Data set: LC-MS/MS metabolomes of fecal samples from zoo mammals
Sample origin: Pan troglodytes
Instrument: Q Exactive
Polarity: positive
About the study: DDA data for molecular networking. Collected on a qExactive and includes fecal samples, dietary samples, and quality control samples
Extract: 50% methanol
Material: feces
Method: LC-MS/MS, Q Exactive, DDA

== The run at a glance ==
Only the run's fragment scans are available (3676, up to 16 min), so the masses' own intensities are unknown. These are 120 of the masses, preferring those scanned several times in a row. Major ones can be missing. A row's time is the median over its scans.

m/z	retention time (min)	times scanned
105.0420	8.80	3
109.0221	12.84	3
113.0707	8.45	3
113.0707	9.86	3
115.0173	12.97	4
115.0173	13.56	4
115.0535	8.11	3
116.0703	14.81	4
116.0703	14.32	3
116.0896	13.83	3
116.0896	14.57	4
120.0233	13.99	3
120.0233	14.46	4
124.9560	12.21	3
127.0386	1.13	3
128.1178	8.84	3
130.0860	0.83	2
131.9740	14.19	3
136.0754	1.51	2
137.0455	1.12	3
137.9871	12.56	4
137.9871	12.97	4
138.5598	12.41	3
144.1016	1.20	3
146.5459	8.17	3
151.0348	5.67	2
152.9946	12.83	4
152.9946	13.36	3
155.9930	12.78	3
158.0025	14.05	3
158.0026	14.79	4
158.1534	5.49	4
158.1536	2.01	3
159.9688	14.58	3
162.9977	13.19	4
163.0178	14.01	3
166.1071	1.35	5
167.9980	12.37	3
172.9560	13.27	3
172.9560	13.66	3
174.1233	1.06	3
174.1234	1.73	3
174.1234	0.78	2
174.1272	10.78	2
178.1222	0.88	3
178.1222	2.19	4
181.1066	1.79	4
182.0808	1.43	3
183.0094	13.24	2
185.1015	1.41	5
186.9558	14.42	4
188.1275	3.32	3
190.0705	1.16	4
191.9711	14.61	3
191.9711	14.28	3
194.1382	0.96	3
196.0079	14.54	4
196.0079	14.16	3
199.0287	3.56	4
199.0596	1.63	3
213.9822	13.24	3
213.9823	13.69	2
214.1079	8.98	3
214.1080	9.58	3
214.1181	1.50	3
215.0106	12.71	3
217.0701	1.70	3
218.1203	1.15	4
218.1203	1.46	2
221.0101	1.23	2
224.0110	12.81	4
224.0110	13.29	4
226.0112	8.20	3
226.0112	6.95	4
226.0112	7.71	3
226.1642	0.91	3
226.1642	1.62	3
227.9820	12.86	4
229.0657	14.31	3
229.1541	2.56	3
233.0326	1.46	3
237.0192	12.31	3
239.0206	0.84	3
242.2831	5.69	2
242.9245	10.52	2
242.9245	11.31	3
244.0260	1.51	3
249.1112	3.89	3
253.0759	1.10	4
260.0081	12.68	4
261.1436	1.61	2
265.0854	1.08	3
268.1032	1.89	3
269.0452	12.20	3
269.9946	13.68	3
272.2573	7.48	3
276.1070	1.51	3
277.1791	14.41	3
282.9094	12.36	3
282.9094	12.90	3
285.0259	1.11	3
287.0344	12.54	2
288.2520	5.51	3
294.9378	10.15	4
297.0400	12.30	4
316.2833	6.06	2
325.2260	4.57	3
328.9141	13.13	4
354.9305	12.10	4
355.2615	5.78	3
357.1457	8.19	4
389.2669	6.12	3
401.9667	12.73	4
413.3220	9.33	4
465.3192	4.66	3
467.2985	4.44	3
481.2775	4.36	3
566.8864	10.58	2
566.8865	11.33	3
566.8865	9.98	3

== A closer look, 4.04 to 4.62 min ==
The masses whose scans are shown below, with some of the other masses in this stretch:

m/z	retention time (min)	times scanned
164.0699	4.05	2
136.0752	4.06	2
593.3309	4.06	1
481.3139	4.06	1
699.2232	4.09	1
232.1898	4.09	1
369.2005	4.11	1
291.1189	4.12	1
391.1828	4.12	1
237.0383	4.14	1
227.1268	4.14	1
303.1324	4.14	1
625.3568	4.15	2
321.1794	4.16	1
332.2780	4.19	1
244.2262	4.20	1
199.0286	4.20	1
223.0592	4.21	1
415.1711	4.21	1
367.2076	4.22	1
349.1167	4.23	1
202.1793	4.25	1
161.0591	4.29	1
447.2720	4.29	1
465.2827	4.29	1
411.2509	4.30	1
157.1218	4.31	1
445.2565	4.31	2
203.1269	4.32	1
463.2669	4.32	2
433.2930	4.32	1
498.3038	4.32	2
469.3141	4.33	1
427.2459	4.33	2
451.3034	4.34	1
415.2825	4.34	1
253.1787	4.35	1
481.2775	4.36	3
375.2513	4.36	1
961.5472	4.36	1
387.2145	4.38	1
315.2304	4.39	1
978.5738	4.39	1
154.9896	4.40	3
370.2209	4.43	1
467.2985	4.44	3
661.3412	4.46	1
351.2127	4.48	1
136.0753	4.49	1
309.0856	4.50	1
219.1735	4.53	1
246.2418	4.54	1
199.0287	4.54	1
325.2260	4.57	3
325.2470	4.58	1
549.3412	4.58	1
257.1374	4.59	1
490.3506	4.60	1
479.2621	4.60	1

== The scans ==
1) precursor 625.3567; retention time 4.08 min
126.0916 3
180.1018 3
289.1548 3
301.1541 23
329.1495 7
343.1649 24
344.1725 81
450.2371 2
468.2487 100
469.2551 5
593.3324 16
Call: Ion C34H49N4O7+, likely [M+H]+ of C34H48N4O7; structure open. Class: Tetrapyrroles and derivatives.
Annotated peaks:
301.1541: C17H21N2O3+
329.1495: C18H21N2O4+
343.1649: C19H23N2O4+
344.1725: C19H24N2O4+•
468.2487: C26H34N3O5+
593.3324: C33H45N4O6+ (loss of CH4O)

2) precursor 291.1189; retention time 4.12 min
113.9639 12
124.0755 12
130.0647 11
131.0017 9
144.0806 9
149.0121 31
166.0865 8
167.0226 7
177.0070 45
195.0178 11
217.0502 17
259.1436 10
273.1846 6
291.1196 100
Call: Tentative composition C14H20NaO5+. This spectrum alone may not be enough to confirm it. Some main peaks are unassigned, so the spectrum may be mixed.

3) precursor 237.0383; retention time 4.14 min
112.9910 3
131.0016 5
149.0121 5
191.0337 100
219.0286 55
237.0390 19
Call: Ion C11H9O6+, likely [M+H]+ of C11H8O6; structure open.
Annotated peaks:
191.0337: C10H7O4+ (loss of CH2O2)
219.0286: C11H7O5+ (loss of H2O)
237.0390: C11H9O6+ (precursor)

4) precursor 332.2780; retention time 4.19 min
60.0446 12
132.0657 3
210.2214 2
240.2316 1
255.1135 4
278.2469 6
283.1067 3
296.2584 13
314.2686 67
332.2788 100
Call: Ion C18H38NO4+, likely [M+H]+ of C18H37NO4; structure open.
Annotated peaks:
60.0446: C2H6NO+
132.0657: C5H10NO3+
278.2469: C18H32NO+ (loss of 3 H2O)
296.2584: C18H34NO2+ (loss of 2 H2O)
314.2686: C18H36NO3+ (loss of H2O)
332.2788: C18H38NO4+ (precursor)
Chance of each structure for C18H37NO4 [M+H]+:
0.42 CCCCCCCCCCCCC(O)C1NC(CO)C(O)C1O
0.03 batzellaside A, CCCCCCCCCCC(O)CC1CC(O)C(O)C(CO)N1
0.55 something else

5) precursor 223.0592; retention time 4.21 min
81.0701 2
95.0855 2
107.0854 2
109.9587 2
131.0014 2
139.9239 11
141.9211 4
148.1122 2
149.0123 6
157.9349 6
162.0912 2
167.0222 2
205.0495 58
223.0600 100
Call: Ion C11H11O5+, likely [M+H]+ of C11H10O5; structure open.
Annotated peaks:
205.0495: C11H9O4+ (loss of H2O)
223.0600: C11H11O5+ (precursor)

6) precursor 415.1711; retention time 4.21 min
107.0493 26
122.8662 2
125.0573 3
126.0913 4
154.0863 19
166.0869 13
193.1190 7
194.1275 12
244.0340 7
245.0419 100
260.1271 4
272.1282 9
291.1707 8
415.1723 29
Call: Ion C21H28NaO7+, likely [M+Na]+ of C21H28O7; structure open.
Annotated peaks:
107.0493: C7H7O+
193.1190: C10H18NaO2+
245.0419: C11H10NaO5+
291.1707: C19H24NaO+
415.1723: C21H28NaO7+ (precursor)
Chance of each structure for C21H28O7 [M+Na]+:
0.12 COc1cc2ccc(=O)oc2c(OC)c1OCC=C(C)CCC(O)C(C)(C)O (in silico)
0.09 CC(=CCOc1c(CCC(=O)O)c(O)cc2occc12)CCC(O)C(C)(C)O
0.08 Altissimacoumarin C, COc1cc2ccc(=O)oc2c(OC)c1OCC(O)C(C)(O)CCC=C(C)C
0.71 something else

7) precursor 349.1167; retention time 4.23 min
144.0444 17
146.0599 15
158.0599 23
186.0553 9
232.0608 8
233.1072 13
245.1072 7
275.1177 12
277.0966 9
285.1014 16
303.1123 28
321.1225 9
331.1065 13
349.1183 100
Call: Composition C20H17N2O4+; not identified further.
Annotated peaks:
144.0444: C9H6NO+
146.0599: C9H8NO+
158.0599: C10H8NO+
186.0553: C11H8NO2+
232.0608: C12H10NO4+
233.1072: C16H13N2+
245.1072: C17H13N2+
275.1177: C18H15N2O+ (loss of C2H2O3)
277.0966: C17H13N2O2+ (loss of C3H4O2)
285.1014: C19H13N2O+ (loss of CH2O2 + H2O)
303.1123: C19H15N2O2+ (loss of CH2O2)
321.1225: C19H17N2O3+ (loss of CO)
331.1065: C20H15N2O3+ (loss of H2O)
349.1183: C20H17N2O4+ (precursor)

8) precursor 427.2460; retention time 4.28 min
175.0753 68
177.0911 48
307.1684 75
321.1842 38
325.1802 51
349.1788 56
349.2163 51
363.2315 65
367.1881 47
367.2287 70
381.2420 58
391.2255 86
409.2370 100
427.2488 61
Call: Composition C26H35O5+; not identified further.
Annotated peaks:
175.0753: C11H11O2+
177.0911: C11H13O2+
307.1684: C21H23O2+
321.1842: C22H25O2+
325.1802: C21H25O3+
349.1788: C23H25O3+
349.2163: C24H29O2+ (loss of C2H6O3)
363.2315: C25H31O2+ (loss of CH2O2 + H2O)
381.2420: C25H33O3+ (loss of CH2O2)
391.2255: C26H31O3+ (loss of 2 H2O)
409.2370: C26H33O4+ (loss of H2O)
427.2488: C26H35O5+ (precursor)

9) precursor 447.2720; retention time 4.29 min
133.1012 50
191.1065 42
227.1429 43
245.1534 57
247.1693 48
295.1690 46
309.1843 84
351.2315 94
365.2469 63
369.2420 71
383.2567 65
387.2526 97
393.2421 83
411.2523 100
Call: Composition C26H39O6+; not identified further.
Annotated peaks:
133.1012: C10H13+
191.1065: C12H15O2+
227.1429: C16H19O+
245.1534: C16H21O2+
247.1693: C16H23O2+
351.2315: C24H31O2+
365.2469: C25H33O2+
369.2420: C24H33O3+ (loss of C2H6O3)
383.2567: C25H35O3+ (loss of CH2O2 + H2O)
387.2526: C24H35O4+ (loss of C2H4O2)
393.2421: C26H33O3+ (loss of 3 H2O)
411.2523: C26H35O4+ (loss of 2 H2O)

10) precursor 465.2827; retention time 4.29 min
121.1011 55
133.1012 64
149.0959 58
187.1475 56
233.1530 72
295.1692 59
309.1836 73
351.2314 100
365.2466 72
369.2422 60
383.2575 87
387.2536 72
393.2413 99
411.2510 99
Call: Ion C26H41O7+, likely [M+H]+ of C26H40O7; structure open.
Annotated peaks:
121.1011: C9H13+
133.1012: C10H13+
149.0959: C10H13O+
187.1475: C14H19+
233.1530: C15H21O2+
351.2314: C24H31O2+
365.2466: C25H33O2+
369.2422: C24H33O3+
383.2575: C25H35O3+
387.2536: C24H35O4+ (loss of C2H6O3)
393.2413: C26H33O3+

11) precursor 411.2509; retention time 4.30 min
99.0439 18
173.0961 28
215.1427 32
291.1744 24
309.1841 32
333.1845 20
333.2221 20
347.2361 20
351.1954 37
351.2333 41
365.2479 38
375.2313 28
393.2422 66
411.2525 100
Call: Composition C26H35O4+; not identified further.
Annotated peaks:
99.0439: C5H7O2+
173.0961: C12H13O+
215.1427: C15H19O+
291.1744: C21H23O+
309.1841: C21H25O2+
333.1845: C23H25O2+
333.2221: C24H29O+ (loss of C2H6O3)
347.2361: C25H31O+ (loss of CH2O2 + H2O)
351.1954: C23H27O3+ (loss of C3H8O)
365.2479: C25H33O2+ (loss of CH2O2)
375.2313: C26H31O2+ (loss of 2 H2O)
393.2422: C26H33O3+ (loss of H2O)
411.2525: C26H35O4+ (precursor)

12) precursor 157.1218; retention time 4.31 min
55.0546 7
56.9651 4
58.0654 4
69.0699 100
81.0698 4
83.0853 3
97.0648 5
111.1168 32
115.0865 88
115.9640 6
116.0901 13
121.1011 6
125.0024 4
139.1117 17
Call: Ion C9H17O2+, likely [M+H]+ of C9H16O2; structure open. Class: Lactones.
Annotated peaks:
55.0546: C4H7+
69.0699: C5H9+ (loss of C4H8O2)
81.0698: C6H9+ (loss of C3H8O2)
97.0648: C6H9O+ (loss of C3H8O)
111.1168: C8H15+ (loss of CH2O2)
121.1011: C9H13+ (loss of 2 H2O)
139.1117: C9H15O+ (loss of H2O)
Chance of each structure for C9H16O2 [M+H]+:
0.05 Delta-nonalactone, CCCCC1CCCC(=O)O1
0.04 5-butan-2-yl-3-methyloxolan-2-one, CCC(C)C1CC(C)C(=O)O1
0.04 3-methyl-6-propyloxan-2-one, CCCC1CCC(C)C(=O)O1
0.04 7-ethyl-3-methyloxepan-2-one, CCC1CCCC(C)C(=O)O1
0.83 something else

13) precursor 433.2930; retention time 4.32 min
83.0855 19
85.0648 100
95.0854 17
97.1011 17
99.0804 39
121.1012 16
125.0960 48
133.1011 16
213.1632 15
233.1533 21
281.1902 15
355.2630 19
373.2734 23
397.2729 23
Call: Composition C26H41O5+; not identified further.
Annotated peaks:
83.0855: C6H11+
85.0648: C5H9O+
95.0854: C7H11+
97.1011: C7H13+
99.0804: C6H11O+
121.1012: C9H13+
125.0960: C8H13O+
133.1011: C10H13+
213.1632: C16H21+
233.1533: C15H21O2+
355.2630: C24H35O2+ (loss of C2H6O3)
373.2734: C24H37O3+ (loss of C2H4O2)
397.2729: C26H37O3+ (loss of 2 H2O)

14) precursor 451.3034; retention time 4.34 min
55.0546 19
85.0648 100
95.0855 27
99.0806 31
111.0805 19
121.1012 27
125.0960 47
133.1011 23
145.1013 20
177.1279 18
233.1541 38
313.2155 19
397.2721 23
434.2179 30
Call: Composition C26H43O6+; not identified further.
Annotated peaks:
55.0546: C4H7+
85.0648: C5H9O+
95.0855: C7H11+
99.0806: C6H11O+
111.0805: C7H11O+
121.1012: C9H13+
125.0960: C8H13O+
133.1011: C10H13+
145.1013: C11H13+
177.1279: C12H17O+
233.1541: C15H21O2+
397.2721: C26H37O3+ (loss of 3 H2O)

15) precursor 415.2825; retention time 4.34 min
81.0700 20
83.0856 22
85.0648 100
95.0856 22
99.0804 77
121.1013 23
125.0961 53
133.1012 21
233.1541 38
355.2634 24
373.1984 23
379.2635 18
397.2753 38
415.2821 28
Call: Composition C26H39O4+; not identified further.
Annotated peaks:
81.0700: C6H9+
83.0856: C6H11+
85.0648: C5H9O+
95.0856: C7H11+
99.0804: C6H11O+
121.1013: C9H13+
125.0961: C8H13O+
133.1012: C10H13+
233.1541: C15H21O2+
355.2634: C24H35O2+ (loss of C2H4O2)
379.2635: C26H35O2+ (loss of 2 H2O)
415.2821: C26H39O4+ (precursor)

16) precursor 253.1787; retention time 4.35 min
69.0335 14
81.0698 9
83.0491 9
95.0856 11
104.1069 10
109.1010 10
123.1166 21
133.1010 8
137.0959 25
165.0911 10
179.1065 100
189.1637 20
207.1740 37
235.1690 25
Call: Ion C15H25O3+, likely [M+H]+ of C15H24O3; structure open.
Annotated peaks:
69.0335: C4H5O+
81.0698: C6H9+
83.0491: C5H7O+
95.0856: C7H11+
109.1010: C8H13+
123.1166: C9H15+
133.1010: C10H13+
137.0959: C9H13O+
165.0911: C10H13O2+ (loss of C5H12O)
179.1065: C11H15O2+ (loss of C4H10O)
189.1637: C14H21+ (loss of CH2O2 + H2O)
207.1740: C14H23O+ (loss of CH2O2)
235.1690: C15H23O2+ (loss of H2O)

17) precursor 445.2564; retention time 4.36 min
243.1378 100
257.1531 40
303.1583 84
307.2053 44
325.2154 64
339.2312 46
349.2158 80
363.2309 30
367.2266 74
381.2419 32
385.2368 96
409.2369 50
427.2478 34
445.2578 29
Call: Composition C26H37O6+; not identified further.
Annotated peaks:
243.1378: C16H19O2+
257.1531: C17H21O2+
303.1583: C18H23O4+
307.2053: C22H27O+
325.2154: C22H29O2+
339.2312: C23H31O2+
349.2158: C24H29O2+
363.2309: C25H31O2+
367.2266: C24H31O3+ (loss of C2H6O3)
381.2419: C25H33O3+ (loss of CH2O2 + H2O)
385.2368: C24H33O4+ (loss of C2H4O2)
409.2369: C26H33O4+ (loss of 2 H2O)
427.2478: C26H35O5+ (loss of H2O)
445.2578: C26H37O6+ (precursor)

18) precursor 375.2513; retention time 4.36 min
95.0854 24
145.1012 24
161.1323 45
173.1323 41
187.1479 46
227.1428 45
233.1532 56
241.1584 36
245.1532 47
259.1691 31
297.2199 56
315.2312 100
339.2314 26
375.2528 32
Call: Composition C23H35O4+; not identified further.
Annotated peaks:
95.0854: C7H11+
145.1012: C11H13+
161.1323: C12H17+
173.1323: C13H17+
187.1479: C14H19+
227.1428: C16H19O+
233.1532: C15H21O2+
241.1584: C17H21O+
245.1532: C16H21O2+
259.1691: C17H23O2+
297.2199: C21H29O+ (loss of C2H6O3)
315.2312: C21H31O2+ (loss of C2H4O2)
339.2314: C23H31O2+ (loss of 2 H2O)
375.2528: C23H35O4+ (precursor)

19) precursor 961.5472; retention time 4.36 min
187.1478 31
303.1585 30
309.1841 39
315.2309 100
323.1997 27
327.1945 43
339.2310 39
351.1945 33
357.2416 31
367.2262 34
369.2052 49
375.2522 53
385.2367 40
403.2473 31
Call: No annotation.

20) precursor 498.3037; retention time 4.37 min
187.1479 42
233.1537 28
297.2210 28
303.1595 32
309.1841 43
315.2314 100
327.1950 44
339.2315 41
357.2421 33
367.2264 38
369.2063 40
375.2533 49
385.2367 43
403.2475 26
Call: Ion C26H44NO8+, likely [M+NH4]+ of C26H40O8; structure open.
Annotated peaks:
187.1479: C14H19+
233.1537: C15H21O2+
315.2314: C21H31O2+
339.2315: C23H31O2+
357.2421: C23H33O3+
367.2264: C24H31O3+
369.2063: C23H29O4+
375.2533: C23H35O4+
385.2367: C24H33O4+
403.2475: C24H35O5+

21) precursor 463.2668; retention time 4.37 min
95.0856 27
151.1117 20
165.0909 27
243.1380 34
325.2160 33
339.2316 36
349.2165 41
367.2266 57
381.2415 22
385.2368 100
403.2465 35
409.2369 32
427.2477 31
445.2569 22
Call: Composition C26H39O7+; not identified further.
Annotated peaks:
95.0856: C7H11+
151.1117: C10H15O+
165.0909: C10H13O2+
243.1380: C16H19O2+
325.2160: C22H29O2+
339.2316: C23H31O2+
349.2165: C24H29O2+
367.2266: C24H31O3+
381.2415: C25H33O3+
385.2368: C24H33O4+ (loss of C2H6O3)
403.2465: C24H35O5+ (loss of C2H4O2)
409.2369: C26H33O4+ (loss of 3 H2O)
427.2477: C26H35O5+ (loss of 2 H2O)
445.2569: C26H37O6+ (loss of H2O)

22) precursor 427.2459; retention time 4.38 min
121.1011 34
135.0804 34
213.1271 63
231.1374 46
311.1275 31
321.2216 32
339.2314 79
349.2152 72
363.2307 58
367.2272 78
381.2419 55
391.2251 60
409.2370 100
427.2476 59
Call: Composition C26H35O5+; not identified further.
Annotated peaks:
121.1011: C9H13+
135.0804: C9H11O+
213.1271: C15H17O+
231.1374: C15H19O2+
311.1275: C19H19O4+
321.2216: C23H29O+
339.2314: C23H31O2+ (loss of C3H4O3)
349.2152: C24H29O2+ (loss of C2H6O3)
363.2307: C25H31O2+ (loss of CH2O2 + H2O)
367.2272: C24H31O3+ (loss of C2H4O2)
381.2419: C25H33O3+ (loss of CH2O2)
391.2251: C26H31O3+ (loss of 2 H2O)
409.2370: C26H33O4+ (loss of H2O)
427.2476: C26H35O5+ (precursor)

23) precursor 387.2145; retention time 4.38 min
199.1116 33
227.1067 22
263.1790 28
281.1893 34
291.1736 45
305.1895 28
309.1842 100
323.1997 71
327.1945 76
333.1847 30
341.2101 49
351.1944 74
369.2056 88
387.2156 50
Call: Composition C23H31O5+; not identified further.
Annotated peaks:
199.1116: C14H15O+
227.1067: C15H15O2+
263.1790: C20H23+
281.1893: C20H25O+
291.1736: C21H23O+
305.1895: C22H25O+
309.1842: C21H25O2+ (loss of C2H6O3)
323.1997: C22H27O2+ (loss of CH2O2 + H2O)
327.1945: C21H27O3+ (loss of C2H4O2)
333.1847: C23H25O2+ (loss of 3 H2O)
341.2101: C22H29O3+ (loss of CH2O2)
351.1944: C23H27O3+ (loss of 2 H2O)
369.2056: C23H29O4+ (loss of H2O)
387.2156: C23H31O5+ (precursor)

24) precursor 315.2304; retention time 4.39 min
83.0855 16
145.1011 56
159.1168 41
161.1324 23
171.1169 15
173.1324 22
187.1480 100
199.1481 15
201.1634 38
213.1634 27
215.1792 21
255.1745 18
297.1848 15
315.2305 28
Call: Composition C21H31O2+; not identified further.
Annotated peaks:
83.0855: C6H11+
145.1011: C11H13+
159.1168: C12H15+
161.1324: C12H17+
171.1169: C13H15+
173.1324: C13H17+
187.1480: C14H19+
199.1481: C15H19+
201.1634: C15H21+
213.1634: C16H21+
215.1792: C16H23+
255.1745: C18H23O+ (loss of C3H8O)
315.2305: C21H31O2+ (precursor)

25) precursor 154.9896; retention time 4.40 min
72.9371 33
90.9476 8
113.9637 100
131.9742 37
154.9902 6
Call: Likely inorganic or metal-containing ion.

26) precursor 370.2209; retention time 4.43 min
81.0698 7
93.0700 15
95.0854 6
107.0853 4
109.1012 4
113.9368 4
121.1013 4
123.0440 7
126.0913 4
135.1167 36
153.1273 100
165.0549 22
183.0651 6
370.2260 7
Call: Ion C19H32NO6+, likely [M+NH4]+ of C19H28O6; structure open.
Annotated peaks:
81.0698: C6H9+
93.0700: C7H9+
95.0854: C7H11+
107.0853: C8H11+
121.1013: C9H13+
123.0440: C7H7O2+
135.1167: C10H15+
153.1273: C10H17O+
165.0549: C9H9O3+
183.0651: C9H11O4+
370.2260: C19H32NO6+ (precursor)
Chance of each structure for C19H28O6 [M+NH4]+:
0.12 CC(=CCOC(=O)CCc1ccc(O)c(O)c1)CCC(O)C(C)(C)O (in silico)
0.88 something else

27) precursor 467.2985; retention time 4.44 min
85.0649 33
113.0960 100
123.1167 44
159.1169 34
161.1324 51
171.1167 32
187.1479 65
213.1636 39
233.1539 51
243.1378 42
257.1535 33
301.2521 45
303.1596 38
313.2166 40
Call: Composition C26H43O7+; not identified further.
Annotated peaks:
85.0649: C5H9O+
113.0960: C7H13O+
123.1167: C9H15+
159.1169: C12H15+
161.1324: C12H17+
171.1167: C13H15+
187.1479: C14H19+
213.1636: C16H21+
233.1539: C15H21O2+
243.1378: C16H19O2+
301.2521: C21H33O+

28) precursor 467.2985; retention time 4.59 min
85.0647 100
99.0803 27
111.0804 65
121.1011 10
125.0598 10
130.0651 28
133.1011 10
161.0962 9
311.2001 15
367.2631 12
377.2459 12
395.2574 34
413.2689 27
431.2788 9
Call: Ion C26H43O7+, likely [M+H]+ of C26H42O7; structure open.
Annotated peaks:
85.0647: C5H9O+
99.0803: C6H11O+
111.0804: C7H11O+
121.1011: C9H13+
125.0598: C7H9O2+
133.1011: C10H13+
161.0962: C11H13O+
367.2631: C25H35O2+
377.2459: C26H33O2+
395.2574: C26H35O3+
413.2689: C26H37O4+ (loss of 3 H2O)
431.2788: C26H39O5+ (loss of 2 H2O)

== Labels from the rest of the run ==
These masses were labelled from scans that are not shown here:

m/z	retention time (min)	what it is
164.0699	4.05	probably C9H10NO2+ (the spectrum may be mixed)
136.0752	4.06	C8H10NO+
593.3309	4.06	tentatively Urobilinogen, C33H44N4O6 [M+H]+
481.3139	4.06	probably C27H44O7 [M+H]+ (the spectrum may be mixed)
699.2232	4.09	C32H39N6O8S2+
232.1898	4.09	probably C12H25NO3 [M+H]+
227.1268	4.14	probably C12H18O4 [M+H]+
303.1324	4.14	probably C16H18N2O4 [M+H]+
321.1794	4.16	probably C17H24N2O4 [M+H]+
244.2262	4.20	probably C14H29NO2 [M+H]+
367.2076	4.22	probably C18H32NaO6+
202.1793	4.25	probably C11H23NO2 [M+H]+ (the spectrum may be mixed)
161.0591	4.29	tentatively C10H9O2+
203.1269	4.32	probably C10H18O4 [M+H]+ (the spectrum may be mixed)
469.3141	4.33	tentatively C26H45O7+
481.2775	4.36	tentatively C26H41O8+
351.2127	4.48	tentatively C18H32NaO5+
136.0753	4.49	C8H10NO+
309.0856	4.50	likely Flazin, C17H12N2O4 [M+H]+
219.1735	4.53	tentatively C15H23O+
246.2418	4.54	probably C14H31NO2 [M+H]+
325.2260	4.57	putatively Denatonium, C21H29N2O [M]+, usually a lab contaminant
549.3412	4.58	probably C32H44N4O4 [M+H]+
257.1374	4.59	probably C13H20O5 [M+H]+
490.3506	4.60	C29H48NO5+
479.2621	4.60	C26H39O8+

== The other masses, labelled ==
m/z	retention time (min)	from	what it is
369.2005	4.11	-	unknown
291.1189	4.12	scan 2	tentatively C14H20NaO5+ (the spectrum may be mixed)
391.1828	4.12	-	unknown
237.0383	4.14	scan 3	probably C11H8O6 [M+H]+
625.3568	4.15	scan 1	probably C34H48N4O7 [M+H]+
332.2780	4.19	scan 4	probably C18H37NO4 [M+H]+
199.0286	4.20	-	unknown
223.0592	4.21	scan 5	probably C11H10O5 [M+H]+
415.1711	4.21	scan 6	probably C21H28O7 [M+Na]+
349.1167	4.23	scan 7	C20H17N2O4+
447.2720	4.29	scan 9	C26H39O6+
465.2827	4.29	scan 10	probably C26H40O7 [M+H]+
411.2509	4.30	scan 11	C26H35O4+
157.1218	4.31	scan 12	probably C9H16O2 [M+H]+
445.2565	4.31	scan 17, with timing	probably [M+H-2H2O]+ of the molecule that gives 498.3038 (C26H40O8)
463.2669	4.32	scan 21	C26H39O7+
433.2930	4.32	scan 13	C26H41O5+
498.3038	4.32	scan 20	probably C26H40O8 [M+NH4]+
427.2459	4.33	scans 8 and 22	C26H35O5+
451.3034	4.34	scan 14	C26H43O6+
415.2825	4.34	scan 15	C26H39O4+
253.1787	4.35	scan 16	probably C15H24O3 [M+H]+
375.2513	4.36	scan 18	C23H35O4+
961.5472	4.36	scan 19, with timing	probably [2M+H]+ of the molecule that gives 498.3038 (C26H40O8)
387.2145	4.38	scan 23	C23H31O5+
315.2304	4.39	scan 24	C21H31O2+
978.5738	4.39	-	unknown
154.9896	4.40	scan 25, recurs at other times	probably an inorganic or metal-containing ion (perhaps background, or a peak's tail)
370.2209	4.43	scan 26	probably C19H28O6 [M+NH4]+
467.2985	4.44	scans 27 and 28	probably C26H42O7 [M+H]+
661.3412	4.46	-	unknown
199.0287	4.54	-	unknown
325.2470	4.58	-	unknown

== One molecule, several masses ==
- At 4.32 min, 3 masses probably come from one molecule, C26H40O8: 498.3038 [M+NH4]+, 445.2565 [M+H-2H2O]+ and 961.5472 [2M+H]+.